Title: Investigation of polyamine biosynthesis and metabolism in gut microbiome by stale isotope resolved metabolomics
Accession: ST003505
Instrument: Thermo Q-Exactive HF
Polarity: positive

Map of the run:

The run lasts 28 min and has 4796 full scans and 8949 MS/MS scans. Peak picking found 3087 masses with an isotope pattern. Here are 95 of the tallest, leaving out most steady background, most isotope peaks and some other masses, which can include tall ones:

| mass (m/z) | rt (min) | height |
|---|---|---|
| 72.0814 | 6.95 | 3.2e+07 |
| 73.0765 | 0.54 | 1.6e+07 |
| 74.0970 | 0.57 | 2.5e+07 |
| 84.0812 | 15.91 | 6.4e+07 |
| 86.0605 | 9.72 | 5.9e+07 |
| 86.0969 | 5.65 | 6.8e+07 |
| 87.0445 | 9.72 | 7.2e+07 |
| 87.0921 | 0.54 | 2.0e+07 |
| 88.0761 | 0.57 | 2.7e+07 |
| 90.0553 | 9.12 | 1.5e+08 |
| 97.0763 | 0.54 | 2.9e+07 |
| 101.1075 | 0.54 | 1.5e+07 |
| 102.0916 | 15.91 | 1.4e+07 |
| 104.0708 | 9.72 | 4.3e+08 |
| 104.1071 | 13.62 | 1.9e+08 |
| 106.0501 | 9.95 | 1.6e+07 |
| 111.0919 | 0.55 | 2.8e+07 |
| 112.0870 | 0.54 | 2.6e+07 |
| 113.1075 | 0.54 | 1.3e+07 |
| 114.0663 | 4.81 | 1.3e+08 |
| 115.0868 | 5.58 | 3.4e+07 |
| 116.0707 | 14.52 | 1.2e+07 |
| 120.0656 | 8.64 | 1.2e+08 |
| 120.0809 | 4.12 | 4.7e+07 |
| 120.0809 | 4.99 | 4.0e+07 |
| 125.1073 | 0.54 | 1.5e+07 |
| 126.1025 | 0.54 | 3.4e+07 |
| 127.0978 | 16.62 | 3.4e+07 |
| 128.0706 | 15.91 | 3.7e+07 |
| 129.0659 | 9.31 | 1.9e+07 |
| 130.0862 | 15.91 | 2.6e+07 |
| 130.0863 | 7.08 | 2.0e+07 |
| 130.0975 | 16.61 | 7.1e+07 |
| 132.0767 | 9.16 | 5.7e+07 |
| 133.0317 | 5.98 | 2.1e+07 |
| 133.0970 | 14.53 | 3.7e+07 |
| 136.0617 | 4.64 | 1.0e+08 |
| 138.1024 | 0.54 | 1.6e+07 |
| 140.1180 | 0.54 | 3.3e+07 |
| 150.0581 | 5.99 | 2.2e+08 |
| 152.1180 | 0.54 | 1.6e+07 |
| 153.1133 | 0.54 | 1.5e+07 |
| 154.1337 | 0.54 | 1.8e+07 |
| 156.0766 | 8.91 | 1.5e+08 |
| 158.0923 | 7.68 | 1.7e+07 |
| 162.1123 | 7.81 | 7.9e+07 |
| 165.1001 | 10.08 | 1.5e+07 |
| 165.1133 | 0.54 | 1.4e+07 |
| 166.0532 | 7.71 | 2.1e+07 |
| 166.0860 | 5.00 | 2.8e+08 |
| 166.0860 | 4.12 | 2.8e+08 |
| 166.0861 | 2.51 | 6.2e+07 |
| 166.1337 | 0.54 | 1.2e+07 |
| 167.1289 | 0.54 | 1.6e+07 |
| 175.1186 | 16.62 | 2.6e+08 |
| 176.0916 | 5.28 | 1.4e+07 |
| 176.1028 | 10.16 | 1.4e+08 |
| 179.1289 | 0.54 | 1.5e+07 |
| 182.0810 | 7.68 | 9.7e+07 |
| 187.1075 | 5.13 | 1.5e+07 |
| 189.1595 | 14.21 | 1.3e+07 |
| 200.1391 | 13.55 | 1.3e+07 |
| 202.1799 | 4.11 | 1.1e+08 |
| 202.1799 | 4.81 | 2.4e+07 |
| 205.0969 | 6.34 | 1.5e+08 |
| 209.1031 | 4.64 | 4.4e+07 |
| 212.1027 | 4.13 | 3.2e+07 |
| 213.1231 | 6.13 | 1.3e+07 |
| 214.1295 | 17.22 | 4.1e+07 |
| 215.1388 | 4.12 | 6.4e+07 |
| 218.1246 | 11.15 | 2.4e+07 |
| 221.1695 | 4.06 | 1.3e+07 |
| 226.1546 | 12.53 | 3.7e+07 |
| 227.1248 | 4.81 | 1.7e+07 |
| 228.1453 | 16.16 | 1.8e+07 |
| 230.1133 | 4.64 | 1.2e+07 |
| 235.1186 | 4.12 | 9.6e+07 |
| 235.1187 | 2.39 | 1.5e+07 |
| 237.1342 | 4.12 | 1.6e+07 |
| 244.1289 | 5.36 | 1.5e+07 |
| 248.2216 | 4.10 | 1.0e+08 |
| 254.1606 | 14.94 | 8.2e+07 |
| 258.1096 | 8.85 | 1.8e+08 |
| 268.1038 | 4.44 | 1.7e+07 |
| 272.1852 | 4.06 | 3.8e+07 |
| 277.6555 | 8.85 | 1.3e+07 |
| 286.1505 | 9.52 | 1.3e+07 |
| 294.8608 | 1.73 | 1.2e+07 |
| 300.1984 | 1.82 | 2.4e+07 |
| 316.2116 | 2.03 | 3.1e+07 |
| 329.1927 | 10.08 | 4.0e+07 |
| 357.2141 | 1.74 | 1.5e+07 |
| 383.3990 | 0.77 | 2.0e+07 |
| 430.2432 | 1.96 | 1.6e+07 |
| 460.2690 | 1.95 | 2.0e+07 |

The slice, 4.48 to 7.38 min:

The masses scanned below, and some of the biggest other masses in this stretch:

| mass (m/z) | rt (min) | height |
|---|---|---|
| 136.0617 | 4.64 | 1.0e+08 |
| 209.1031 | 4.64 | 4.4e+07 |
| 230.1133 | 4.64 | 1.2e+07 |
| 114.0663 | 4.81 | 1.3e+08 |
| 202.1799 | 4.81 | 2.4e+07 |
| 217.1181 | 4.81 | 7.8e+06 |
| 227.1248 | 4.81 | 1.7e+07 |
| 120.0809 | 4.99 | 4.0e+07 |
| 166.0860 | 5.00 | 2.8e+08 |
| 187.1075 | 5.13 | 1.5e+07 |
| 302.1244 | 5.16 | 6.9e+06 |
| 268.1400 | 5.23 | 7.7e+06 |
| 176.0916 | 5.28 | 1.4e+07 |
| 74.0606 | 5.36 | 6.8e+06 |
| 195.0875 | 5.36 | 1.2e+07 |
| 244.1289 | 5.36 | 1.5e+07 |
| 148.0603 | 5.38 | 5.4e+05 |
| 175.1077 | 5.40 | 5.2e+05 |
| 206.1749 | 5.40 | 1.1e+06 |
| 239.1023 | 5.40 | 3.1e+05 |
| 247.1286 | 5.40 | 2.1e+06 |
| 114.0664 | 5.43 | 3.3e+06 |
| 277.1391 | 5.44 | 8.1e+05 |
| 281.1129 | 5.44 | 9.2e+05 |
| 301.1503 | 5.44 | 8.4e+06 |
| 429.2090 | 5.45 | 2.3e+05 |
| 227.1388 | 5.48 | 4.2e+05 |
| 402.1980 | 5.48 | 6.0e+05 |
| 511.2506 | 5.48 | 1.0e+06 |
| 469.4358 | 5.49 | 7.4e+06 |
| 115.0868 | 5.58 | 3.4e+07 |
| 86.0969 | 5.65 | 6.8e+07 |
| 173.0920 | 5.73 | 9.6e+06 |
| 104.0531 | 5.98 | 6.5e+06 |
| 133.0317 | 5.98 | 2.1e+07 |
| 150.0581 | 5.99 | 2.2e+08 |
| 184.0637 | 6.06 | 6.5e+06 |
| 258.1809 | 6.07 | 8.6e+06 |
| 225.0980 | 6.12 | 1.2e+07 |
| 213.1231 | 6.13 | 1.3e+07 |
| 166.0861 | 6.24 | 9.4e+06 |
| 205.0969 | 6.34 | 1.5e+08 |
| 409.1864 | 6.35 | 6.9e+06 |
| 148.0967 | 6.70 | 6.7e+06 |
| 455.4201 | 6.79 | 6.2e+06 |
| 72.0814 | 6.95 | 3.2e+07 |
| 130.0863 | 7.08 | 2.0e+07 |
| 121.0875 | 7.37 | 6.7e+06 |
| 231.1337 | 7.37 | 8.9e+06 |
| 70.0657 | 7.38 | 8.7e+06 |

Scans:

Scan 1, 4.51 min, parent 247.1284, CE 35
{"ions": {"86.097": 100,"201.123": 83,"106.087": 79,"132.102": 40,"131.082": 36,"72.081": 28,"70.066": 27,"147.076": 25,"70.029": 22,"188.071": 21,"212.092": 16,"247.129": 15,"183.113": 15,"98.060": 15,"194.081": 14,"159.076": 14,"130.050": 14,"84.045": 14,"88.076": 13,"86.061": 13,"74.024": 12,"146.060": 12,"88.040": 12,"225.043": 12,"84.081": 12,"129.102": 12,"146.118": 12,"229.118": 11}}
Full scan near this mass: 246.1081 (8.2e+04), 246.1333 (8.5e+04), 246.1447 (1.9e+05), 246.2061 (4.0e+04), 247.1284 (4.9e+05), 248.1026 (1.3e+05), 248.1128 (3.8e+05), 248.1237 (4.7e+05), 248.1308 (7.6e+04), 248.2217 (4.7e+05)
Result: [M+H]+ of C10H18N2O5; a weak lead is aspartylleucine, CC(C)CC(NC(=O)C(N)CC(=O)O)C(=O)O or something close to it. Estimated probability 0.55.
Possible structures for C10H18N2O5 [M+H]+ (probability): aspartylleucine, CC(C)CC(NC(=O)C(N)CC(=O)O)C(=O)O, p=16%; Asp-Ile, CCC(C)C(NC(=O)C(N)CC(=O)O)C(=O)O, p=13%; beta-Aspartylleucine, CC(C)CC(NC(=O)CC(N)C(=O)O)C(=O)O, p=5%; beta-Asp-Ile, CCC(C)C(NC(=O)CC(N)C(=O)O)C(=O)O, p=3%; something else, p=63%
Peak assignments: 70.029 C3H4NO+; 70.066 C4H8N+; 72.081 C4H10N+; 74.024 C2H4NO2+; 84.045 C4H6NO+; 84.081 C5H10N+; 86.061 C4H8NO+; 86.097 C5H12N+; 88.040 C3H6NO2+; 88.076 C4H10NO+; 98.060 C5H8NO+; 106.087 C4H12NO2+; 129.102 C6H13N2O+; 130.050 C5H8NO3+; 131.082 C5H11N2O2+; 132.102 C6H14NO2+; 146.060 C9H8NO+; 146.118 C7H16NO2+; 147.076 C5H11N2O3+; 159.076 C6H11N2O3+; 183.113 C9H15N2O2+; 194.081 C10H12NO3+; 201.123 C9H17N2O3+; 212.092 C10H14NO4+; 229.118 C10H17N2O4+; 247.129 C10H19N2O5+ precursor

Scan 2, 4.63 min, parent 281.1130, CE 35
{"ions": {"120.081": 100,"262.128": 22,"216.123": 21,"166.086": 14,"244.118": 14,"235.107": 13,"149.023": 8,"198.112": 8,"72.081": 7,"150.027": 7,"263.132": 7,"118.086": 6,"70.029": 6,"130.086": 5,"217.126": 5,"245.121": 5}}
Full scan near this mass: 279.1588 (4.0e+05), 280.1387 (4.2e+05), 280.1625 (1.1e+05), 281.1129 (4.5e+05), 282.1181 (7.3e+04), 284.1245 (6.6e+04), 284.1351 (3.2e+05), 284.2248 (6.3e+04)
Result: Likely Asp-Phe, NC(CC(=O)O)C(=O)NC(Cc1ccccc1)C(=O)O or a close isomer (C13H16N2O5, [M+H]+). Estimated probability 0.75.
Possible structures for C13H16N2O5 [M+H]+ (probability): Asp-Phe, NC(CC(=O)O)C(=O)NC(Cc1ccccc1)C(=O)O, p=20%; something else, p=80%
Peak assignments: 70.029 C3H4NO+; 72.081 C4H10N+; 118.086 C5H12NO2+; 120.081 C8H10N+; 130.086 C6H12NO2+; 149.023 C8H5O3+; 166.086 C9H12NO2+; 198.112 C10H16NO3+

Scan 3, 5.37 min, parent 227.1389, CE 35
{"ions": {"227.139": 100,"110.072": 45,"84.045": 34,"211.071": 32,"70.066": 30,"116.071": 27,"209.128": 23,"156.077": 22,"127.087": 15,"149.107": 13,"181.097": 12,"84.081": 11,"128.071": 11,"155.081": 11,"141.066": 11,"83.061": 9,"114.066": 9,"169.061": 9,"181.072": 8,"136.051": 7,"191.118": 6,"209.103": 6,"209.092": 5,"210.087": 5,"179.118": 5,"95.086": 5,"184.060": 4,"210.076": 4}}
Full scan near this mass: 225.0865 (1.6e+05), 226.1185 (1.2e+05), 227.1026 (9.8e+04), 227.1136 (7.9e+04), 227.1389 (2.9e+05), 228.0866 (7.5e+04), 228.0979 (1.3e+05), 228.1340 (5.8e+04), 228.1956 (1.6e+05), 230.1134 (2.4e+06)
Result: Ion formula probably C11H19N2O3+. Estimated probability 0.59.
Peak assignments: 70.066 C4H8N+; 83.061 C4H7N2+; 84.045 C4H6NO+; 84.081 C5H10N+; 95.086 C7H11+; 116.071 C5H10NO2+; 127.087 C6H11N2O+; 128.071 C6H10NO2+; 141.066 C6H9N2O2+; 149.107 C9H13N2+; 155.081 C7H11N2O2+; 169.061 C7H9N2O3+; 179.118 C10H15N2O+; 181.097 C9H13N2O2+; 191.118 C11H15N2O+; 209.128 C11H17N2O2+; 227.139 C11H19N2O3+ precursor

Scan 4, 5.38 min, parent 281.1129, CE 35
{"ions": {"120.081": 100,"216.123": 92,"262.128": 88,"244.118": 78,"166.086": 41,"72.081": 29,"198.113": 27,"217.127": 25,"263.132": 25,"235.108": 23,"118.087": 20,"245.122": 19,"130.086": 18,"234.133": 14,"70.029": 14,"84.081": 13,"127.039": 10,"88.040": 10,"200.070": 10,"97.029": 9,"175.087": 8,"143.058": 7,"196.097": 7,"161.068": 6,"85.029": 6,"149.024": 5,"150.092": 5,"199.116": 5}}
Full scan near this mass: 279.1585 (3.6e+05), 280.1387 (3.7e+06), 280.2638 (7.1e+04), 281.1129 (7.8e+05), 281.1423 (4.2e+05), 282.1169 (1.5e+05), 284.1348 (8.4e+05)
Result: Likely Asp-Phe, NC(CC(=O)O)C(=O)NC(Cc1ccccc1)C(=O)O or a close isomer (C13H16N2O5, [M+H]+). Some main peaks are unassigned, so the spectrum may be mixed.

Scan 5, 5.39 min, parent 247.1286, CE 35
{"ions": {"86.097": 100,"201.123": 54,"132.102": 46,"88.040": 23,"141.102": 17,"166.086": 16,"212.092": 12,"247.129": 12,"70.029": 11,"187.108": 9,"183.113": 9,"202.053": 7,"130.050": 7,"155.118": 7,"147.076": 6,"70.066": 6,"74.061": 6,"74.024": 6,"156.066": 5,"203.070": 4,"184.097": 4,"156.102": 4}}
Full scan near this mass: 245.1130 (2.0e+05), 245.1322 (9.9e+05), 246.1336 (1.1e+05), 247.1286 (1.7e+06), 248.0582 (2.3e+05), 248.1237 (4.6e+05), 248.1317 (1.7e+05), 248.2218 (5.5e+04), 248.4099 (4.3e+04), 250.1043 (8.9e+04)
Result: Likely formula C10H18N2O5 ([M+H]+, ion C10H19N2O5+). Estimated probability 0.94.
Possible structures for C10H18N2O5 [M+H]+ (probability): beta-Aspartylleucine, CC(C)CC(NC(=O)CC(N)C(=O)O)C(=O)O, p=43%; Asp-Ile, CCC(C)C(NC(=O)C(N)CC(=O)O)C(=O)O, p=3%; something else, p=54%
Peak assignments: 70.029 C3H4NO+; 70.066 C4H8N+; 74.024 C2H4NO2+; 74.061 C3H8NO+; 86.097 C5H12N+; 88.040 C3H6NO2+; 130.050 C5H8NO3+; 132.102 C6H14NO2+; 141.102 C7H13N2O+; 147.076 C5H11N2O3+; 155.118 C8H15N2O+; 156.066 C7H10NO3+; 156.102 C8H14NO2+; 166.086 C9H12NO2+; 183.113 C9H15N2O2+; 184.097 C9H14NO3+; 187.108 C8H15N2O3+; 201.123 C9H17N2O3+; 212.092 C10H14NO4+; 247.129 C10H19N2O5+ precursor

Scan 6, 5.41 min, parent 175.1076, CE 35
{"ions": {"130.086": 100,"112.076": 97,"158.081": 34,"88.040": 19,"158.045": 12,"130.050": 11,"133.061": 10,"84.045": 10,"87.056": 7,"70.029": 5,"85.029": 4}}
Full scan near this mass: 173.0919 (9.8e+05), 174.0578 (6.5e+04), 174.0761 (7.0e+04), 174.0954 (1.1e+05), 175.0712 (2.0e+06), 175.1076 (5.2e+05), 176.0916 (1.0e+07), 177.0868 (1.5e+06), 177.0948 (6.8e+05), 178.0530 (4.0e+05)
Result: Likely formula C7H14N2O3 ([M+H]+, ion C7H15N2O3+). Estimated probability 0.94. Class: Carboxylic acids and derivatives.
Possible structures for C7H14N2O3 [M+H]+ (probability): 4-amino-4-oxo-2-(propylamino)butanoic acid, CCCNC(CC(N)=O)C(=O)O, p=19%; something else, p=81%
Peak assignments: 70.029 C3H4NO+; 84.045 C4H6NO+; 85.029 C4H5O2+; 87.056 C3H7N2O+; 88.040 C3H6NO2+; 112.076 C6H10NO+; 130.050 C5H8NO3+; 130.086 C6H12NO2+; 133.061 C4H9N2O3+; 158.081 C7H12NO3+

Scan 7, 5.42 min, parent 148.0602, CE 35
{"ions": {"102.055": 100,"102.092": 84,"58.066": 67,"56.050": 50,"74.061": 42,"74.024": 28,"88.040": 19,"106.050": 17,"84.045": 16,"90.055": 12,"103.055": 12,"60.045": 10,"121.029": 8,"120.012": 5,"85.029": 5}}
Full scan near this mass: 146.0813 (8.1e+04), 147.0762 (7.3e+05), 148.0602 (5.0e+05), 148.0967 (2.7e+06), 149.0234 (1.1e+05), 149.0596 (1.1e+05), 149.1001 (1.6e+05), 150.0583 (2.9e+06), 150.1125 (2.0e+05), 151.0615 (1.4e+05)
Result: Likely formula C5H9NO4 ([M+H]+, ion C5H10NO4+). Estimated probability 0.96. Class: Carboxylic acids and derivatives.
Peak assignments: 56.050 C3H6N+; 58.066 C3H8N+; 60.045 C2H6NO+; 74.024 C2H4NO2+; 74.061 C3H8NO+; 84.045 C4H6NO+; 85.029 C4H5O2+; 88.040 C3H6NO2+; 90.055 C3H8NO2+; 102.055 C4H8NO2+; 106.050 C3H8NO3+

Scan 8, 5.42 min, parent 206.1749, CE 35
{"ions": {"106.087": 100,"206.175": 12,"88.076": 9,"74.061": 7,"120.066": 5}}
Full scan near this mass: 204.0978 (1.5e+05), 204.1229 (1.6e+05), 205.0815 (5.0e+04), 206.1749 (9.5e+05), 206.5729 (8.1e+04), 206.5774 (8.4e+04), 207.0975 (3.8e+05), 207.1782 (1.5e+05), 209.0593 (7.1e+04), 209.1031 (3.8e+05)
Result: Composition C10H24NO3+; not identified further. Estimated probability 0.97.
Peak assignments: 74.061 C3H8NO+; 88.076 C4H10NO+; 106.087 C4H12NO2+; 120.066 C4H10NO3+; 206.175 C10H24NO3+ precursor

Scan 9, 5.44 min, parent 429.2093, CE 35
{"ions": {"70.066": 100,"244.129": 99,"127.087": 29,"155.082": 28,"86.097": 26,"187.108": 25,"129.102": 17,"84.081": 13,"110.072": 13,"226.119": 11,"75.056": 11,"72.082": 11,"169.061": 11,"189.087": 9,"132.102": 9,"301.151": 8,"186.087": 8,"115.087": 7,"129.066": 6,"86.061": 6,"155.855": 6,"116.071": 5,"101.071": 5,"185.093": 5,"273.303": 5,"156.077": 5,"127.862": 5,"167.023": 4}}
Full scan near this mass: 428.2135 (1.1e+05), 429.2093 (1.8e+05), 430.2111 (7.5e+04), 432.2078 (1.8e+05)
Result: Likely formula C17H28N6O7 ([M+H]+, ion C17H29N6O7+). Estimated probability 0.96.
Peak assignments: 70.066 C4H8N+; 72.082 C4H10N+; 75.056 C2H7N2O+; 84.081 C5H10N+; 86.061 C4H8NO+; 86.097 C5H12N+; 101.071 C4H9N2O+; 110.072 C5H8N3+; 115.087 C5H11N2O+; 116.071 C5H10NO2+; 127.087 C6H11N2O+; 129.066 C5H9N2O2+; 129.102 C6H13N2O+; 132.102 C6H14NO2+; 155.082 C7H11N2O2+; 156.077 C6H10N3O2+; 169.061 C7H9N2O3+; 185.093 C8H13N2O3+; 186.087 C7H12N3O3+; 187.108 C8H15N2O3+; 189.087 C7H13N2O4+; 226.119 C10H16N3O3+; 244.129 C10H18N3O4+; 301.151 C12H21N4O5+

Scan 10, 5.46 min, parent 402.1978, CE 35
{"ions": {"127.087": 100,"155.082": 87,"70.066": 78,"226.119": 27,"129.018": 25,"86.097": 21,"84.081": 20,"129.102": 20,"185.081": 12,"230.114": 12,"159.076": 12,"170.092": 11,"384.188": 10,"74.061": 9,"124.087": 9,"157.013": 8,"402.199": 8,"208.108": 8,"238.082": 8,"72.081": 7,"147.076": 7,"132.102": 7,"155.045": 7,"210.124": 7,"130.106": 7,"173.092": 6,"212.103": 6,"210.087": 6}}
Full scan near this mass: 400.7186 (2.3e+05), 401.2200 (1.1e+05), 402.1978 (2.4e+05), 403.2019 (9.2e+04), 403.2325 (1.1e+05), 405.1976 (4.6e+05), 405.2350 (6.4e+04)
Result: Likely formula C16H27N5O7 ([M+H]+, ion C16H28N5O7+). Estimated probability 0.82.
Peak assignments: 70.066 C4H8N+; 72.081 C4H10N+; 74.061 C3H8NO+; 84.081 C5H10N+; 86.097 C5H12N+; 124.087 C6H10N3+; 127.087 C6H11N2O+; 129.018 C5H5O4+; 129.102 C6H13N2O+; 132.102 C6H14NO2+; 147.076 C5H11N2O3+; 155.045 C6H7N2O3+; 155.082 C7H11N2O2+; 157.013 C6H5O5+; 159.076 C6H11N2O3+; 170.092 C7H12N3O2+; 173.092 C7H13N2O3+; 185.081 C9H13O4+; 208.108 C10H14N3O2+; 210.087 C9H12N3O3+; 210.124 C10H16N3O2+; 212.103 C9H14N3O3+; 226.119 C10H16N3O3+; 230.114 C9H16N3O4+; 238.082 C10H12N3O4+; 384.188 C16H26N5O6+; 402.199 C16H28N5O7+ precursor

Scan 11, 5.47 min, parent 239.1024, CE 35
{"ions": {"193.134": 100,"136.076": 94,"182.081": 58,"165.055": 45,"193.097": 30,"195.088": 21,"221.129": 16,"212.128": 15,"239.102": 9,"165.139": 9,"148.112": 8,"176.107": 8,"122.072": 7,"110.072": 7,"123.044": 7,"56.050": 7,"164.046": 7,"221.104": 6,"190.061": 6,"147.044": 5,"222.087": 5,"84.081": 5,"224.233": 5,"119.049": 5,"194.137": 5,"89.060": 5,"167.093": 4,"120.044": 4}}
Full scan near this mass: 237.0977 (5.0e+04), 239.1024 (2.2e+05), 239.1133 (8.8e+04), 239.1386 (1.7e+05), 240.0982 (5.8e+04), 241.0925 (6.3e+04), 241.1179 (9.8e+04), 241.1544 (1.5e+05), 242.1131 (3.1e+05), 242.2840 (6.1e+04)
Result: Composition C11H15N2O4+; not identified further. Estimated probability 1.00. The spectrum may be mixed.
Peak assignments: 56.050 C3H6N+; 84.081 C5H10N+; 89.060 C4H9O2+; 119.049 C8H7O+; 120.044 C7H6NO+; 123.044 C7H7O2+; 136.076 C8H10NO+; 147.044 C9H7O2+; 148.112 C10H14N+; 165.055 C9H9O3+; 182.081 C9H12NO3+; 193.097 C10H13N2O2+; 239.102 C11H15N2O4+ precursor

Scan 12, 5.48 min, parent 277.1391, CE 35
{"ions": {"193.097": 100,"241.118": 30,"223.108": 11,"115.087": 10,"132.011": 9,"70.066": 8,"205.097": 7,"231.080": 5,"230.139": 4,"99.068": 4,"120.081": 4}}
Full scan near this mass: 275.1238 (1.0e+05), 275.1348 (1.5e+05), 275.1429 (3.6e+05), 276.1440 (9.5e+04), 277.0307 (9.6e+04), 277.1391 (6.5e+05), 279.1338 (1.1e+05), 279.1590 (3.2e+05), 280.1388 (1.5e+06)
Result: Likely formula C11H20N2O6 ([M+H]+, ion C11H21N2O6+). Estimated probability 0.76.
Possible structures for C11H20N2O6 [M+H]+ (probability): O=C(NC1C(O)OC(CO)C(O)C1O)C1CCCN1, p=10%; O=C1NCCCC1NCC(=O)C(O)C(O)C(O)CO (in silico), p=4%; something else, p=86%
Peak assignments: 70.066 C4H8N+; 115.087 C5H11N2O+; 120.081 C8H10N+; 193.097 C10H13N2O2+; 205.097 C11H13N2O2+; 223.108 C11H15N2O3+; 241.118 C11H17N2O4+

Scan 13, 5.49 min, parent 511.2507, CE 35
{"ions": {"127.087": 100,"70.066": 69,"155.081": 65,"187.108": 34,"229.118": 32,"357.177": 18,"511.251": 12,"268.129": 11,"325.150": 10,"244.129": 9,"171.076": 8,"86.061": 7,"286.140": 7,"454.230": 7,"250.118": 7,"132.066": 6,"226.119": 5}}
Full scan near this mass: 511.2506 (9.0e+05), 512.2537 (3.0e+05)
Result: [M+H]+ of C22H34N6O8; a weak lead is CC(NC(=O)C1CCCN1C(=O)CNC(=O)C1CC(O)CN1C(=O)C1CCCN1C(=O)CN)C(=O)O or something close to it. Estimated probability 0.63.
Peak assignments: 70.066 C4H8N+; 86.061 C4H8NO+; 127.087 C6H11N2O+; 132.066 C5H10NO3+; 155.081 C7H11N2O2+; 171.076 C7H11N2O3+; 187.108 C8H15N2O3+; 226.119 C10H16N3O3+; 229.118 C10H17N2O4+; 244.129 C10H18N3O4+; 268.129 C10H16N6O3+•; 286.140 C12H20N3O5+; 325.150 C14H21N4O5+; 357.177 C15H25N4O6+; 454.230 C20H32N5O7+; 511.251 C22H35N6O8+ precursor

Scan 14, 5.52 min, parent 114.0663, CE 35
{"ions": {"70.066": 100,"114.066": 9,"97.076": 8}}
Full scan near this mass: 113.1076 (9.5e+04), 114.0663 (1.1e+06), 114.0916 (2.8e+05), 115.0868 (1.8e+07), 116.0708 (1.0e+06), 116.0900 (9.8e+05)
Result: Likely formula C4H7N3O ([M+H]+, ion C4H8N3O+).

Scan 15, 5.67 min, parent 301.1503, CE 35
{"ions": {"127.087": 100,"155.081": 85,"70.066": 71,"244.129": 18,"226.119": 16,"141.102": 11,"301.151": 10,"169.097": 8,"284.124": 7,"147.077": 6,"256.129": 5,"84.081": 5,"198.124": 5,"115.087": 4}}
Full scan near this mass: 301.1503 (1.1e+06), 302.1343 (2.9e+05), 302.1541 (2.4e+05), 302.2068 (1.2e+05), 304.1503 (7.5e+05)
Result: Composition C12H21N4O5+; not identified further. Estimated probability 1.00. Class: Polypeptides.
Peak assignments: 70.066 C4H8N+; 84.081 C5H10N+; 115.087 C5H11N2O+; 127.087 C6H11N2O+; 141.102 C7H13N2O+; 147.077 C5H11N2O3+; 155.081 C7H11N2O2+; 169.097 C8H13N2O2+; 198.124 C9H16N3O2+; 226.119 C10H16N3O3+; 244.129 C10H18N3O4+; 256.129 C11H18N3O4+; 301.151 C12H21N4O5+ precursor

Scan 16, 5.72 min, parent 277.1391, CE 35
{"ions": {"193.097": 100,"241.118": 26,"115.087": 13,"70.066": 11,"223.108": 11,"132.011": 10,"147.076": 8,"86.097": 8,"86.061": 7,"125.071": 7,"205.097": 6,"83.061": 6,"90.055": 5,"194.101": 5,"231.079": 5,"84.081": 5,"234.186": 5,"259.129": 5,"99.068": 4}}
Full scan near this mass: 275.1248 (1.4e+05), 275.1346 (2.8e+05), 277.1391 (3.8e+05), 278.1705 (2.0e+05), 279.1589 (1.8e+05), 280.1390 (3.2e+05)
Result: Likely formula C11H20N2O6 ([M+H]+, ion C11H21N2O6+). Estimated probability 0.76.
Possible structures for C11H20N2O6 [M+H]+ (probability): O=C(NC1C(O)OC(CO)C(O)C1O)C1CCCN1, p=10%; O=C1NCCCC1NCC(=O)C(O)C(O)C(O)CO (in silico), p=4%; something else, p=86%
Peak assignments: 70.066 C4H8N+; 83.061 C4H7N2+; 84.081 C5H10N+; 86.061 C4H8NO+; 86.097 C5H12N+; 90.055 C3H8NO2+; 115.087 C5H11N2O+; 125.071 C6H9N2O+; 147.076 C5H11N2O3+; 193.097 C10H13N2O2+; 205.097 C11H13N2O2+; 223.108 C11H15N2O3+; 241.118 C11H17N2O4+; 259.129 C11H19N2O5+

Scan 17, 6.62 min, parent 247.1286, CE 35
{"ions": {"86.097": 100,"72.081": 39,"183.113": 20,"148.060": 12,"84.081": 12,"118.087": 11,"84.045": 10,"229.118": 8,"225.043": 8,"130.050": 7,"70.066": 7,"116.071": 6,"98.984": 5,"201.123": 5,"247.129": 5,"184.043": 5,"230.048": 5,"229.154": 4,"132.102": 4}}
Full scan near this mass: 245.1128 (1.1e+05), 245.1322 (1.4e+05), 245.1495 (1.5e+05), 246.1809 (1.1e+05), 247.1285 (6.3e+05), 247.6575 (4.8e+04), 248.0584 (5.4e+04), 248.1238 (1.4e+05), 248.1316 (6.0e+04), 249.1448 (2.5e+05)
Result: Likely formula C10H18N2O5 ([M+H]+, ion C10H19N2O5+). Estimated probability 0.96.
Possible structures for C10H18N2O5 [M+H]+ (probability): Ile-Asp, CCC(C)C(N)C(=O)NC(CC(=O)O)C(=O)O, p=13%; Leu-Asp, CC(C)CC(N)C(=O)NC(CC(=O)O)C(=O)O, p=11%; Asp-Ile, CCC(C)C(NC(=O)C(N)CC(=O)O)C(=O)O, p=7%; something else, p=69%
Peak assignments: 70.066 C4H8N+; 72.081 C4H10N+; 84.045 C4H6NO+; 84.081 C5H10N+; 86.097 C5H12N+; 116.071 C5H10NO2+; 118.087 C5H12NO2+; 130.050 C5H8NO3+; 132.102 C6H14NO2+; 148.060 C5H10NO4+; 183.113 C9H15N2O2+; 201.123 C9H17N2O3+; 247.129 C10H19N2O5+ precursor

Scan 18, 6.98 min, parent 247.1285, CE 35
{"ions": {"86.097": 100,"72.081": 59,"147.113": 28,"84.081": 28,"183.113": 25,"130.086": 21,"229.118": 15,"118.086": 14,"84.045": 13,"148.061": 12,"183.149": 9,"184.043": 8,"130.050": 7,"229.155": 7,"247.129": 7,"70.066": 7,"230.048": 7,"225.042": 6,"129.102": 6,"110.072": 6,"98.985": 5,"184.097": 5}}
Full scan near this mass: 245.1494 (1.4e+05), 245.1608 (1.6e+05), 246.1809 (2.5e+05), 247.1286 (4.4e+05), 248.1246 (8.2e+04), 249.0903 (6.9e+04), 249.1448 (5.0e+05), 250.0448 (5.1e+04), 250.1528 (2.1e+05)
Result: Composition C10H19N2O5+; not identified further. Estimated probability 1.00.
Peak assignments: 70.066 C4H8N+; 72.081 C4H10N+; 84.045 C4H6NO+; 84.081 C5H10N+; 86.097 C5H12N+; 118.086 C5H12NO2+; 129.102 C6H13N2O+; 130.050 C5H8NO3+; 130.086 C6H12NO2+; 147.113 C6H15N2O2+; 148.061 C5H10NO4+; 183.113 C9H15N2O2+; 184.097 C9H14NO3+; 229.118 C10H17N2O4+; 247.129 C10H19N2O5+ precursor

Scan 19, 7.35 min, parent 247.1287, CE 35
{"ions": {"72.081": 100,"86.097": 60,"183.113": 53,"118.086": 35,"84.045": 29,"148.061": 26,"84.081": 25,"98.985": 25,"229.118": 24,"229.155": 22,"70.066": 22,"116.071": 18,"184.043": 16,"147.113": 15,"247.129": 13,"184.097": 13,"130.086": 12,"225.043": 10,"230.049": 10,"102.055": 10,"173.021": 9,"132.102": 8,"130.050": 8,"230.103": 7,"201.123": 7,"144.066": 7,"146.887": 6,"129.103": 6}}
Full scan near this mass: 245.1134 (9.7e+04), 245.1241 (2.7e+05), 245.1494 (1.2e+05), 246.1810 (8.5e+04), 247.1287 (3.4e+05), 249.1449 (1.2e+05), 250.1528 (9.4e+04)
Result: Likely formula C10H18N2O5 ([M+H]+, ion C10H19N2O5+). Estimated probability 0.91.
Possible structures for C10H18N2O5 [M+H]+ (probability): Ile-Asp, CCC(C)C(N)C(=O)NC(CC(=O)O)C(=O)O, p=13%; Leu-Asp, CC(C)CC(N)C(=O)NC(CC(=O)O)C(=O)O, p=11%; Asp-Ile, CCC(C)C(NC(=O)C(N)CC(=O)O)C(=O)O, p=7%; something else, p=69%
Peak assignments: 70.066 C4H8N+; 72.081 C4H10N+; 84.045 C4H6NO+; 84.081 C5H10N+; 86.097 C5H12N+; 102.055 C4H8NO2+; 116.071 C5H10NO2+; 118.086 C5H12NO2+; 129.103 C6H13N2O+; 130.050 C5H8NO3+; 130.086 C6H12NO2+; 132.102 C6H14NO2+; 144.066 C6H10NO3+; 147.113 C6H15N2O2+; 148.061 C5H10NO4+; 183.113 C9H15N2O2+; 184.097 C9H14NO3+; 201.123 C9H17N2O3+; 229.118 C10H17N2O4+; 230.103 C10H16NO5+; 247.129 C10H19N2O5+ precursor

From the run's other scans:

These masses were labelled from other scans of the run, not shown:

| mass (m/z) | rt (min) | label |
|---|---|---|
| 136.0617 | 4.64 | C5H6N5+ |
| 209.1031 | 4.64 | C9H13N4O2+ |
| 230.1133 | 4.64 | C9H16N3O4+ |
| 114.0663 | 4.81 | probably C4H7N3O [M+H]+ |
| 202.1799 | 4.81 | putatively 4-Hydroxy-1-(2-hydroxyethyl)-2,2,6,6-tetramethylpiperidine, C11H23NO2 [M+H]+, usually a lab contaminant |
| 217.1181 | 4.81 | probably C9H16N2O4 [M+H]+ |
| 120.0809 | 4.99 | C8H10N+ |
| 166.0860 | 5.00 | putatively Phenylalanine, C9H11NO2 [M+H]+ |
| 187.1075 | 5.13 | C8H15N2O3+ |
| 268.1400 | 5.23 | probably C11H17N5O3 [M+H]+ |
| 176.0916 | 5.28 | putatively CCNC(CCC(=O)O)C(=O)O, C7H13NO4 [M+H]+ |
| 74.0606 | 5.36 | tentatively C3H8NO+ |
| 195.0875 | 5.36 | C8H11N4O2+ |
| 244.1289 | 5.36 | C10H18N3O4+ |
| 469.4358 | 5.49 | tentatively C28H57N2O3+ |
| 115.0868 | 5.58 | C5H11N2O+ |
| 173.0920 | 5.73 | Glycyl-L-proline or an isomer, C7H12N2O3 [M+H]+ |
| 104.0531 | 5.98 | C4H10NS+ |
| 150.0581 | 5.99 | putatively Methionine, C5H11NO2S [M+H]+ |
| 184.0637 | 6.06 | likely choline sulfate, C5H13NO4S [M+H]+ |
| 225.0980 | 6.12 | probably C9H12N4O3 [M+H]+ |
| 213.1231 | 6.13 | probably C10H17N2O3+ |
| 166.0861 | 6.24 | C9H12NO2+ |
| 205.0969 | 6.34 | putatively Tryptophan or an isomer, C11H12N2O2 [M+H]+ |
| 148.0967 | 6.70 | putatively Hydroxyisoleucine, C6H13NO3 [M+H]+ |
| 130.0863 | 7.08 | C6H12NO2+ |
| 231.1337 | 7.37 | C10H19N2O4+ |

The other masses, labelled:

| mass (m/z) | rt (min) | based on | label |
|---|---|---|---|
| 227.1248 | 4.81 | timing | probably [2M+H]+ of the molecule that gives 114.0663 (C4H7N3O) |
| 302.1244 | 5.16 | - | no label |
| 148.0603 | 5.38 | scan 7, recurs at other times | probably C5H9NO4 [M+H]+ (perhaps background, or a peak's tail) |
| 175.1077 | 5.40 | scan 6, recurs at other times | probably C7H14N2O3 [M+H]+ (perhaps background, or a peak's tail) |
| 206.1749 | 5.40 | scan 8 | C10H24NO3+ |
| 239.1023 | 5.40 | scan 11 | C11H15N2O4+ (the spectrum may be mixed) |
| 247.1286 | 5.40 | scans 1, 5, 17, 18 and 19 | tentatively aspartylleucine or an isomer, C10H18N2O5 [M+H]+ |
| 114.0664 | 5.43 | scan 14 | probably C4H7N3O [M+H]+ |
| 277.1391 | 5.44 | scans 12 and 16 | probably C11H20N2O6 [M+H]+ |
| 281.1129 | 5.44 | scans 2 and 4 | likely Asp-Phe or an isomer, C13H16N2O5 [M+H]+ |
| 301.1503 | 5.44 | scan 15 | C12H21N4O5+ |
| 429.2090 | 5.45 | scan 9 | probably C17H28N6O7 [M+H]+ |
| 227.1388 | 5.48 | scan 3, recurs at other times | tentatively C11H19N2O3+ (perhaps background, or a peak's tail) |
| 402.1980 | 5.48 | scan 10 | probably C16H27N5O7 [M+H]+ |
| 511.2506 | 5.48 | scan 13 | tentatively CC(NC(=O)C1CCCN1C(=O)CNC(=O)C1CC(O)CN1C(=O)C1CCCN1C(=O)CN)C(=O)O or an isomer, C22H34N6O8 [M+H]+ |
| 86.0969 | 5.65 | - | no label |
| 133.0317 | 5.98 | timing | probably [M+H-NH3]+ of the molecule that gives 150.0581 (putatively Methionine) |
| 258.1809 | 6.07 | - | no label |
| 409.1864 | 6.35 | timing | probably [2M+H]+ of the molecule that gives 205.0969 (putatively Tryptophan or an isomer) |
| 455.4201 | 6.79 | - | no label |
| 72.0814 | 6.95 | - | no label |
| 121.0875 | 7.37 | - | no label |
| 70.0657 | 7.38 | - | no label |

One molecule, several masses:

- At 4.81 min, 2 masses probably come from one molecule, C4H7N3O: 114.0663 [M+H]+ and 227.1248 [2M+H]+.
- At 5.99 min, 2 masses probably come from one molecule, putatively Methionine (C5H11NO2S): 150.0581 [M+H]+ and 133.0317 [M+H-NH3]+.
- At 6.34 min, 2 masses probably come from one molecule, putatively Tryptophan or an isomer (C11H12N2O2): 205.0969 [M+H]+ and 409.1864 [2M+H]+.